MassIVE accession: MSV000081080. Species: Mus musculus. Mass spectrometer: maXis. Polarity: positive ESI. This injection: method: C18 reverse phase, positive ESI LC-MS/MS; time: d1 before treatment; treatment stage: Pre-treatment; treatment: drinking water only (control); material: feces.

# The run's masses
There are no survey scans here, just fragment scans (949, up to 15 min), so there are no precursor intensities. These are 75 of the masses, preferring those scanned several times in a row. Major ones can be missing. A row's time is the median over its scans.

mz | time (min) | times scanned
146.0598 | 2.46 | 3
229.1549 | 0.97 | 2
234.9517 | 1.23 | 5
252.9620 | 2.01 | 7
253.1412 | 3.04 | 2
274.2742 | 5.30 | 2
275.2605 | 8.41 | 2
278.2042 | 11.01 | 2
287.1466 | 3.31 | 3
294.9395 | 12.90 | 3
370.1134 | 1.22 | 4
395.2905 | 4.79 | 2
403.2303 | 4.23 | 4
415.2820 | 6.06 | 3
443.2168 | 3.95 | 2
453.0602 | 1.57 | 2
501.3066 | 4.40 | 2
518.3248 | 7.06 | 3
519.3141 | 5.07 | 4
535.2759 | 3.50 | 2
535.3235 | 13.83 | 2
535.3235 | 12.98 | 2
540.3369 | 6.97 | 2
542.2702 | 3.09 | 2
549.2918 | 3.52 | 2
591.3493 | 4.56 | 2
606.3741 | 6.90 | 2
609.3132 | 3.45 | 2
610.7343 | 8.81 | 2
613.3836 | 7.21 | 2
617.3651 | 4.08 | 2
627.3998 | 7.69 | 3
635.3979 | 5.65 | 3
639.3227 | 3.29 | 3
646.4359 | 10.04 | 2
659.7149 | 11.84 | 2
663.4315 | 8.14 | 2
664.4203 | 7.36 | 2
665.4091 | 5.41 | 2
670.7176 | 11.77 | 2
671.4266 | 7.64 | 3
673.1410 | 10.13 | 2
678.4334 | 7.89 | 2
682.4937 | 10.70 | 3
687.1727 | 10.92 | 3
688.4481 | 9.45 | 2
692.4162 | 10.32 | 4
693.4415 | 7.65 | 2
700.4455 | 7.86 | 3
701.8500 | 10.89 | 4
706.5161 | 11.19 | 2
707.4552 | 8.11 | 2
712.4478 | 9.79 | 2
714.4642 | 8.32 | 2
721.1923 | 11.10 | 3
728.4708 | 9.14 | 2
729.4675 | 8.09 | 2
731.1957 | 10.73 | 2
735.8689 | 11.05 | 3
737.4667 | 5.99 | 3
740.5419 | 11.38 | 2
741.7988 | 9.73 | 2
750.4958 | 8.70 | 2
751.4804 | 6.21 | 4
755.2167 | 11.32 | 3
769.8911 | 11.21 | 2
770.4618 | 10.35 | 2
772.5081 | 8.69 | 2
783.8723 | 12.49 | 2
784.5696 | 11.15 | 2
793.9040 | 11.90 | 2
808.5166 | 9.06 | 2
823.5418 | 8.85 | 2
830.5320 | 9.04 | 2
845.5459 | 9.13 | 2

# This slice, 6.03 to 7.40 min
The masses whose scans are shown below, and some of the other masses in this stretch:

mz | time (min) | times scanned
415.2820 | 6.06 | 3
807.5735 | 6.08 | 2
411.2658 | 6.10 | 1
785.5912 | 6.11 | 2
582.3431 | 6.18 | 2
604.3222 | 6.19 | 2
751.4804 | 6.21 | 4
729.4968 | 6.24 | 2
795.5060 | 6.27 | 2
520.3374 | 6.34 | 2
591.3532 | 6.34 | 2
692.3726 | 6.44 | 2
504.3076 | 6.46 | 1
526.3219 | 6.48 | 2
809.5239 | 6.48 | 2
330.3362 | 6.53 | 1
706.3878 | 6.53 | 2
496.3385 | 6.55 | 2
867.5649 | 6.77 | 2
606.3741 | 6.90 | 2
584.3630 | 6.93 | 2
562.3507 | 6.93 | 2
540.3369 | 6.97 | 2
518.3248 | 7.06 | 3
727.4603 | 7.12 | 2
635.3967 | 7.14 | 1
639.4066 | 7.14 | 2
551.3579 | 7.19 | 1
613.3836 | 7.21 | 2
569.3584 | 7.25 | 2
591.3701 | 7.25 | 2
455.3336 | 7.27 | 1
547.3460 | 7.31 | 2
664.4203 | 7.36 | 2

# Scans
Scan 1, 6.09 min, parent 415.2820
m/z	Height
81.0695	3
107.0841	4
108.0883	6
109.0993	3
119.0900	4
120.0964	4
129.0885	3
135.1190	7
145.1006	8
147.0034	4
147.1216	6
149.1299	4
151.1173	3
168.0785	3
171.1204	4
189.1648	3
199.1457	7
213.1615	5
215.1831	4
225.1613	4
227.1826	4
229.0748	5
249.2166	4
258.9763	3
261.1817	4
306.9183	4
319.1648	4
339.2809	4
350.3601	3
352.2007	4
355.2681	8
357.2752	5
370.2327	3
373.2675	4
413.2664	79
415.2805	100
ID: Composition C24H40NaO4+; not identified further.

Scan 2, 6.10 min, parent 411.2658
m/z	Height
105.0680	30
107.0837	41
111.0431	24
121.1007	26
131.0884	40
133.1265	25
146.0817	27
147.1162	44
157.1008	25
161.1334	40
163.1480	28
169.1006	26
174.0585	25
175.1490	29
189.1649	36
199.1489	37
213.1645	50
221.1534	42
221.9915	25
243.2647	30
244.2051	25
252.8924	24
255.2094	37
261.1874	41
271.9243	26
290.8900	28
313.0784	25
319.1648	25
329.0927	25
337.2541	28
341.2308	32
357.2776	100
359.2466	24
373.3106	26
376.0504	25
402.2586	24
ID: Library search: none. No formula scored well. Fragments with one fitting formula: 169.1006 C13H13+, 163.1480 C12H19+, 157.1008 C12H13+, 147.1162 C11H15+, 146.0817 C6H12NO3+, 121.1007 C9H13+.

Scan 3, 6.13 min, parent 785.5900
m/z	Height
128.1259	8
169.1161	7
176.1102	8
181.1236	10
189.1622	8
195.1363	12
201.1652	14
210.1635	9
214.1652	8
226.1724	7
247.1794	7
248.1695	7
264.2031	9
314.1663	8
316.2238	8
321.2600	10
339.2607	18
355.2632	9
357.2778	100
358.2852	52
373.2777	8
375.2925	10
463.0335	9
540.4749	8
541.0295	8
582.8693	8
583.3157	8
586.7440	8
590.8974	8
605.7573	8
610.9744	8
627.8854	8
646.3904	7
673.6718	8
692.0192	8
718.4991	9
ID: Tentative composition C48H81O8+. (p = 0.79).
Assigned peaks:
  355.2632: C24H35O2+
  357.2778: C24H37O2+
  358.2852: C24H38O2+•

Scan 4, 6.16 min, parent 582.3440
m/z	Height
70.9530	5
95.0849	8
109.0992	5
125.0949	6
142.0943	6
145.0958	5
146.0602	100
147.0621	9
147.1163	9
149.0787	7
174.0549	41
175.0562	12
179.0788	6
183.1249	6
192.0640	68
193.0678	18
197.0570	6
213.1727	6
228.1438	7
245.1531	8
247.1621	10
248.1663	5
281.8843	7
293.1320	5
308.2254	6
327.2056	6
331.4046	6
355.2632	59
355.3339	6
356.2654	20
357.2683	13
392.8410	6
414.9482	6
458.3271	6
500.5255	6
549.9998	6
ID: Likely formula C34H47NO7 ([M+H]+, ion C34H48NO7+). (p = 0.90). Class: Steroids and steroid derivatives. A better scan would help confirm this.
Structure candidates for C34H47NO7 [M+H]+, most likely first:
  CC(CCC(=O)O)C1CCC2C3C(O)CC4CC(OC(=O)CC5C(=O)Nc6ccccc65)CCC4(C)C3CC(O)C12C (in silico): 13%
  none of these: 87%
Assigned peaks:
  95.0849: C7H11+
  125.0949: C8H13O+
  146.0602: C9H8NO+
  147.1163: C11H15+
  174.0549: C10H8NO2+
  245.1531: C16H21O2+
  293.1320: C23H17+
  355.2632: C24H35O2+
  355.3339: C26H43+
  458.3271: C28H44NO4+

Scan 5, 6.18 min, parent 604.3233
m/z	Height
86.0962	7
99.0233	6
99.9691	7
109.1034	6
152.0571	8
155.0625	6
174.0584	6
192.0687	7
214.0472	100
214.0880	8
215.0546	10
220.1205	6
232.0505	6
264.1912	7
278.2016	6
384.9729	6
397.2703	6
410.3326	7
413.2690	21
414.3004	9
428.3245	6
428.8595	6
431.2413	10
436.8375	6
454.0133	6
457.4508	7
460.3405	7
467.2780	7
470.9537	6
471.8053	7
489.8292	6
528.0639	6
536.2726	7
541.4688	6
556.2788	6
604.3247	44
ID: Likely formula C34H47NO7 ([M+Na]+, ion C34H47NNaO7+). This ion alone may not settle the call. (p = 0.84).
Assigned peaks:
  86.0962: C5H12N+
  214.0472: C10H9NNaO3+
  215.0546: C9H11O6+
  397.2703: C24H38NaO3+
  413.2690: C26H37O4+
  414.3004: C26H40NO3+
  604.3247: precursor

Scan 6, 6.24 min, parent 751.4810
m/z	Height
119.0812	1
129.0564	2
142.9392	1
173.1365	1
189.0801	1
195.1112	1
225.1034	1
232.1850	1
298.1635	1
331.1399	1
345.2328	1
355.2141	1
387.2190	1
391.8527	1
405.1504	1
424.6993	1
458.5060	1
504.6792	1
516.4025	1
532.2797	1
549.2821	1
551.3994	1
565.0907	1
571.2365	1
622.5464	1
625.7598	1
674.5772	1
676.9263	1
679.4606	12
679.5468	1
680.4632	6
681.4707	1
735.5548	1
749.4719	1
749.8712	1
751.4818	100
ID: Tentative composition C36H72NaO14+. This ion alone may not settle the call. (p = 0.76).
Assigned peaks:
  331.1399: C15H23O8+
  751.4818: precursor

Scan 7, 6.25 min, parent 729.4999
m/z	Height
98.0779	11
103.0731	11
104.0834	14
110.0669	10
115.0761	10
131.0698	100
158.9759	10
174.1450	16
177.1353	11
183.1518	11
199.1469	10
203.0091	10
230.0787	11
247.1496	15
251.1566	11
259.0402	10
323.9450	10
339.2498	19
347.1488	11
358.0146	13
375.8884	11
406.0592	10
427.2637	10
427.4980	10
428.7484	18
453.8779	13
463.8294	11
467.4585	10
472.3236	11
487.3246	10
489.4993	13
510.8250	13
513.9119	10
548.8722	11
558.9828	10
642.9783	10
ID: Tentative composition C36H73O14+. A better scan would help confirm this.

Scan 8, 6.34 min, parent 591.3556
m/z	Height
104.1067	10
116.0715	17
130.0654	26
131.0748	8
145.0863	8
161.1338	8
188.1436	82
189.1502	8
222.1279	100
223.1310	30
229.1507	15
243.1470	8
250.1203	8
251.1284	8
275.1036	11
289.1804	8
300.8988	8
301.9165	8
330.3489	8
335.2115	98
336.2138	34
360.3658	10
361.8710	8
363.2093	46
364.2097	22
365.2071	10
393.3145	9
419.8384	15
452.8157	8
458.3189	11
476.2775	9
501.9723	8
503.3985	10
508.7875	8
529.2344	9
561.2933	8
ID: Tentative composition C34H47N4O5+. (p = 0.63).
Assigned peaks:
  104.1067: C5H14NO+
  130.0654: C9H8N+
  145.0863: C7H13O3+
  188.1436: C13H18N+
  222.1279: C16H16N+
  275.1036: C14H15N2O4+
  289.1804: C18H25O3+
  335.2115: C22H27N2O+
  365.2071: C19H29N2O5+
  393.3145: C28H41O+
  458.3189: C32H42O2+•
  476.2775: C30H38NO4+

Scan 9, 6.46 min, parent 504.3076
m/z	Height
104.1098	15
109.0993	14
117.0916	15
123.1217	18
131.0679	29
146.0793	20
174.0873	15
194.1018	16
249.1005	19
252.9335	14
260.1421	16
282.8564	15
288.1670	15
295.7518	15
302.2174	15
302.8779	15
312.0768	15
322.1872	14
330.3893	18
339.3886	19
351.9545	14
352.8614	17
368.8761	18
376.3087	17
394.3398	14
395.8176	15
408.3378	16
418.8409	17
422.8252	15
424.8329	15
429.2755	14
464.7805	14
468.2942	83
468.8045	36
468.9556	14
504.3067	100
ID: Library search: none. No formula scored well. Losses from the precursor: C2H5NO2 to 429.2755. Fragments with one fitting formula: 117.0916 C6H13O2+.

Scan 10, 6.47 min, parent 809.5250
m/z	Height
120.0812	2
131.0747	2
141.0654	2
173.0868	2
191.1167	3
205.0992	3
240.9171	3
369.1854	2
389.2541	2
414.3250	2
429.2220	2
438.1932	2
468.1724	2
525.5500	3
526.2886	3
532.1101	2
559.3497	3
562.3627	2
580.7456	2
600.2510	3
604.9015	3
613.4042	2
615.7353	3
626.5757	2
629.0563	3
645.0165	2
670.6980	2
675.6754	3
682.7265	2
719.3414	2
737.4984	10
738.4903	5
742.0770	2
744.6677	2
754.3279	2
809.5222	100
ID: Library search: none. No formula scored well. Fragments with one fitting formula: 141.0654 C6H9N2O2+, 120.0812 C8H10N+. Commonly read as 120.0812 (phenylalanine immonium), though other structures fit.

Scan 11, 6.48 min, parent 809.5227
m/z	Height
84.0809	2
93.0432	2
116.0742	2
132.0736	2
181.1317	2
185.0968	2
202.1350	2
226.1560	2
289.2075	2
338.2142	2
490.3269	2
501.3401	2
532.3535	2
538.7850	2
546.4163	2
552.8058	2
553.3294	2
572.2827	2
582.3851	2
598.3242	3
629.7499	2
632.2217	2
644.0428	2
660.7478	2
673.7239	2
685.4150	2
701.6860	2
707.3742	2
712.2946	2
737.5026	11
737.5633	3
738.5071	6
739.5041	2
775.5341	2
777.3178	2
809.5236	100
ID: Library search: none. No formula scored well. Losses from the precursor: H2S to 775.5341. Fragments with one fitting formula: 84.0809 C5H10N+. Commonly read as 84.0809 (lysine or pipecolate immonium), though other structures fit.

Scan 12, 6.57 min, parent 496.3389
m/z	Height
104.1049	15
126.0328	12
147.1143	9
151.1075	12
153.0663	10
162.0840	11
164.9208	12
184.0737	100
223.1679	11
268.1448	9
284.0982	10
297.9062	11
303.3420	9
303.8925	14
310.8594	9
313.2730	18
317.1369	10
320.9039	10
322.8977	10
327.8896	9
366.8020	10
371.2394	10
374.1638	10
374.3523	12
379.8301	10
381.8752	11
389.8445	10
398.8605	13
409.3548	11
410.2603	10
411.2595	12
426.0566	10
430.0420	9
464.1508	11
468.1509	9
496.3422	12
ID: Tentative composition C24H51NO7P+.

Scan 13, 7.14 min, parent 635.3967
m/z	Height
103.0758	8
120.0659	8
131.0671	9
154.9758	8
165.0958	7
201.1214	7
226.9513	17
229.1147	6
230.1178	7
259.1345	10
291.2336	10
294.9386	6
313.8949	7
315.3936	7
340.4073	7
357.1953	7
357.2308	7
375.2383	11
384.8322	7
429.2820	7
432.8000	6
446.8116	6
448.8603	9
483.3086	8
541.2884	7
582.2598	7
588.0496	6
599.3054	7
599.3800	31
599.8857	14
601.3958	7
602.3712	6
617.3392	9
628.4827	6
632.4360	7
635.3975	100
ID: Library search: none. No formula scored well. Fragments with one fitting formula: 120.0659 C4H10NO3+, 103.0758 C5H11O2+.

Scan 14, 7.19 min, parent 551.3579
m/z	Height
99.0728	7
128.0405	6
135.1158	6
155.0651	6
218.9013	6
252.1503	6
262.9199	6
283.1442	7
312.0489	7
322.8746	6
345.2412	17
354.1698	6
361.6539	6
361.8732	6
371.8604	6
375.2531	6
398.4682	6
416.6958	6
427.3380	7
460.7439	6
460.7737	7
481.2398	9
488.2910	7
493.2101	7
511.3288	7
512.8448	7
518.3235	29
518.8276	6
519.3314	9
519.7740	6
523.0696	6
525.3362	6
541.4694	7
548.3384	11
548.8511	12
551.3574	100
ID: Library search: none. No formula scored well. Losses from the precursor: CH4O to 519.3314. Fragments with one fitting formula: 135.1158 C10H15+.

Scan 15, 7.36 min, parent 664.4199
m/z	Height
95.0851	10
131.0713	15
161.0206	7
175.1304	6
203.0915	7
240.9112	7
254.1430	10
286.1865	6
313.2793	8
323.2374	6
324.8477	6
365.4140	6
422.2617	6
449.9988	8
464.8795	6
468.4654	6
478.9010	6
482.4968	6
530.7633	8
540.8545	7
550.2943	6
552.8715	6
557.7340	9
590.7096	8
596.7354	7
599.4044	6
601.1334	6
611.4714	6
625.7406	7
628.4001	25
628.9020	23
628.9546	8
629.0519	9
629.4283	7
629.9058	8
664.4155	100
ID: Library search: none. No formula scored well. Losses from the precursor: 2 H2O to 628.4001. Fragments with one fitting formula: 95.0851 C7H11+.

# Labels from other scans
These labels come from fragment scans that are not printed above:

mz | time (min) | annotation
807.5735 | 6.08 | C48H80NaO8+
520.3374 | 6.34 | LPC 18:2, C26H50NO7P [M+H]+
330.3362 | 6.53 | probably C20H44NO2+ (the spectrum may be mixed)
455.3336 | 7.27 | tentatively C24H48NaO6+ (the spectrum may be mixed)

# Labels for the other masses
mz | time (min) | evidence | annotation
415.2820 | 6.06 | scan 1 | probably C24H40NaO4+
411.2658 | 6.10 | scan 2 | unassigned
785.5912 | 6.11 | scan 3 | tentatively C48H81O8+
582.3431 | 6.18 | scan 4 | probably C34H47NO7 [M+H]+
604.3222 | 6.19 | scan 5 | probably C34H47NO7 [M+Na]+
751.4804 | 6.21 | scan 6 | tentatively C36H72NaO14+
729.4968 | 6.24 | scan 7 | tentatively C36H73O14+
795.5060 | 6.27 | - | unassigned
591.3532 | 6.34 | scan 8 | tentatively C34H47N4O5+
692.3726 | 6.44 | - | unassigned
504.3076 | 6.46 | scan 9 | unassigned
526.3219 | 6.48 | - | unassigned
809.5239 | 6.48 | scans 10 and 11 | unassigned
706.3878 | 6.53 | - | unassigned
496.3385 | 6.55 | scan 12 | tentatively C24H51NO7P+
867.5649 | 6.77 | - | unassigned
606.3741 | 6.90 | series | likely an ethoxylated polymer, one of a series 44.026 Da apart in neutral mass
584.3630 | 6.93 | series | likely an ethoxylated polymer, one of a series 44.026 Da apart in neutral mass
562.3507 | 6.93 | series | likely an ethoxylated polymer, one of a series 44.026 Da apart in neutral mass
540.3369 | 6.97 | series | likely an ethoxylated polymer, one of a series 44.026 Da apart in neutral mass
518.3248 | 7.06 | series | likely an ethoxylated polymer, one of a series 44.026 Da apart in neutral mass
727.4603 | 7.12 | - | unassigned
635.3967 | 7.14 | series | likely an ethoxylated polymer, one of a series 44.026 Da apart in neutral mass
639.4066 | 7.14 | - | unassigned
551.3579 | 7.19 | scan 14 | unassigned
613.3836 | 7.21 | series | likely an ethoxylated polymer, one of a series 44.026 Da apart in neutral mass
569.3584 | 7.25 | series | likely an ethoxylated polymer, one of a series 44.026 Da apart in neutral mass
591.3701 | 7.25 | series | likely an ethoxylated polymer, one of a series 44.026 Da apart in neutral mass
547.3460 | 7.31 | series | likely an ethoxylated polymer, one of a series 44.026 Da apart in neutral mass
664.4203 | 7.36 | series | likely an ethoxylated polymer, one of a series 44.026 Da apart in neutral mass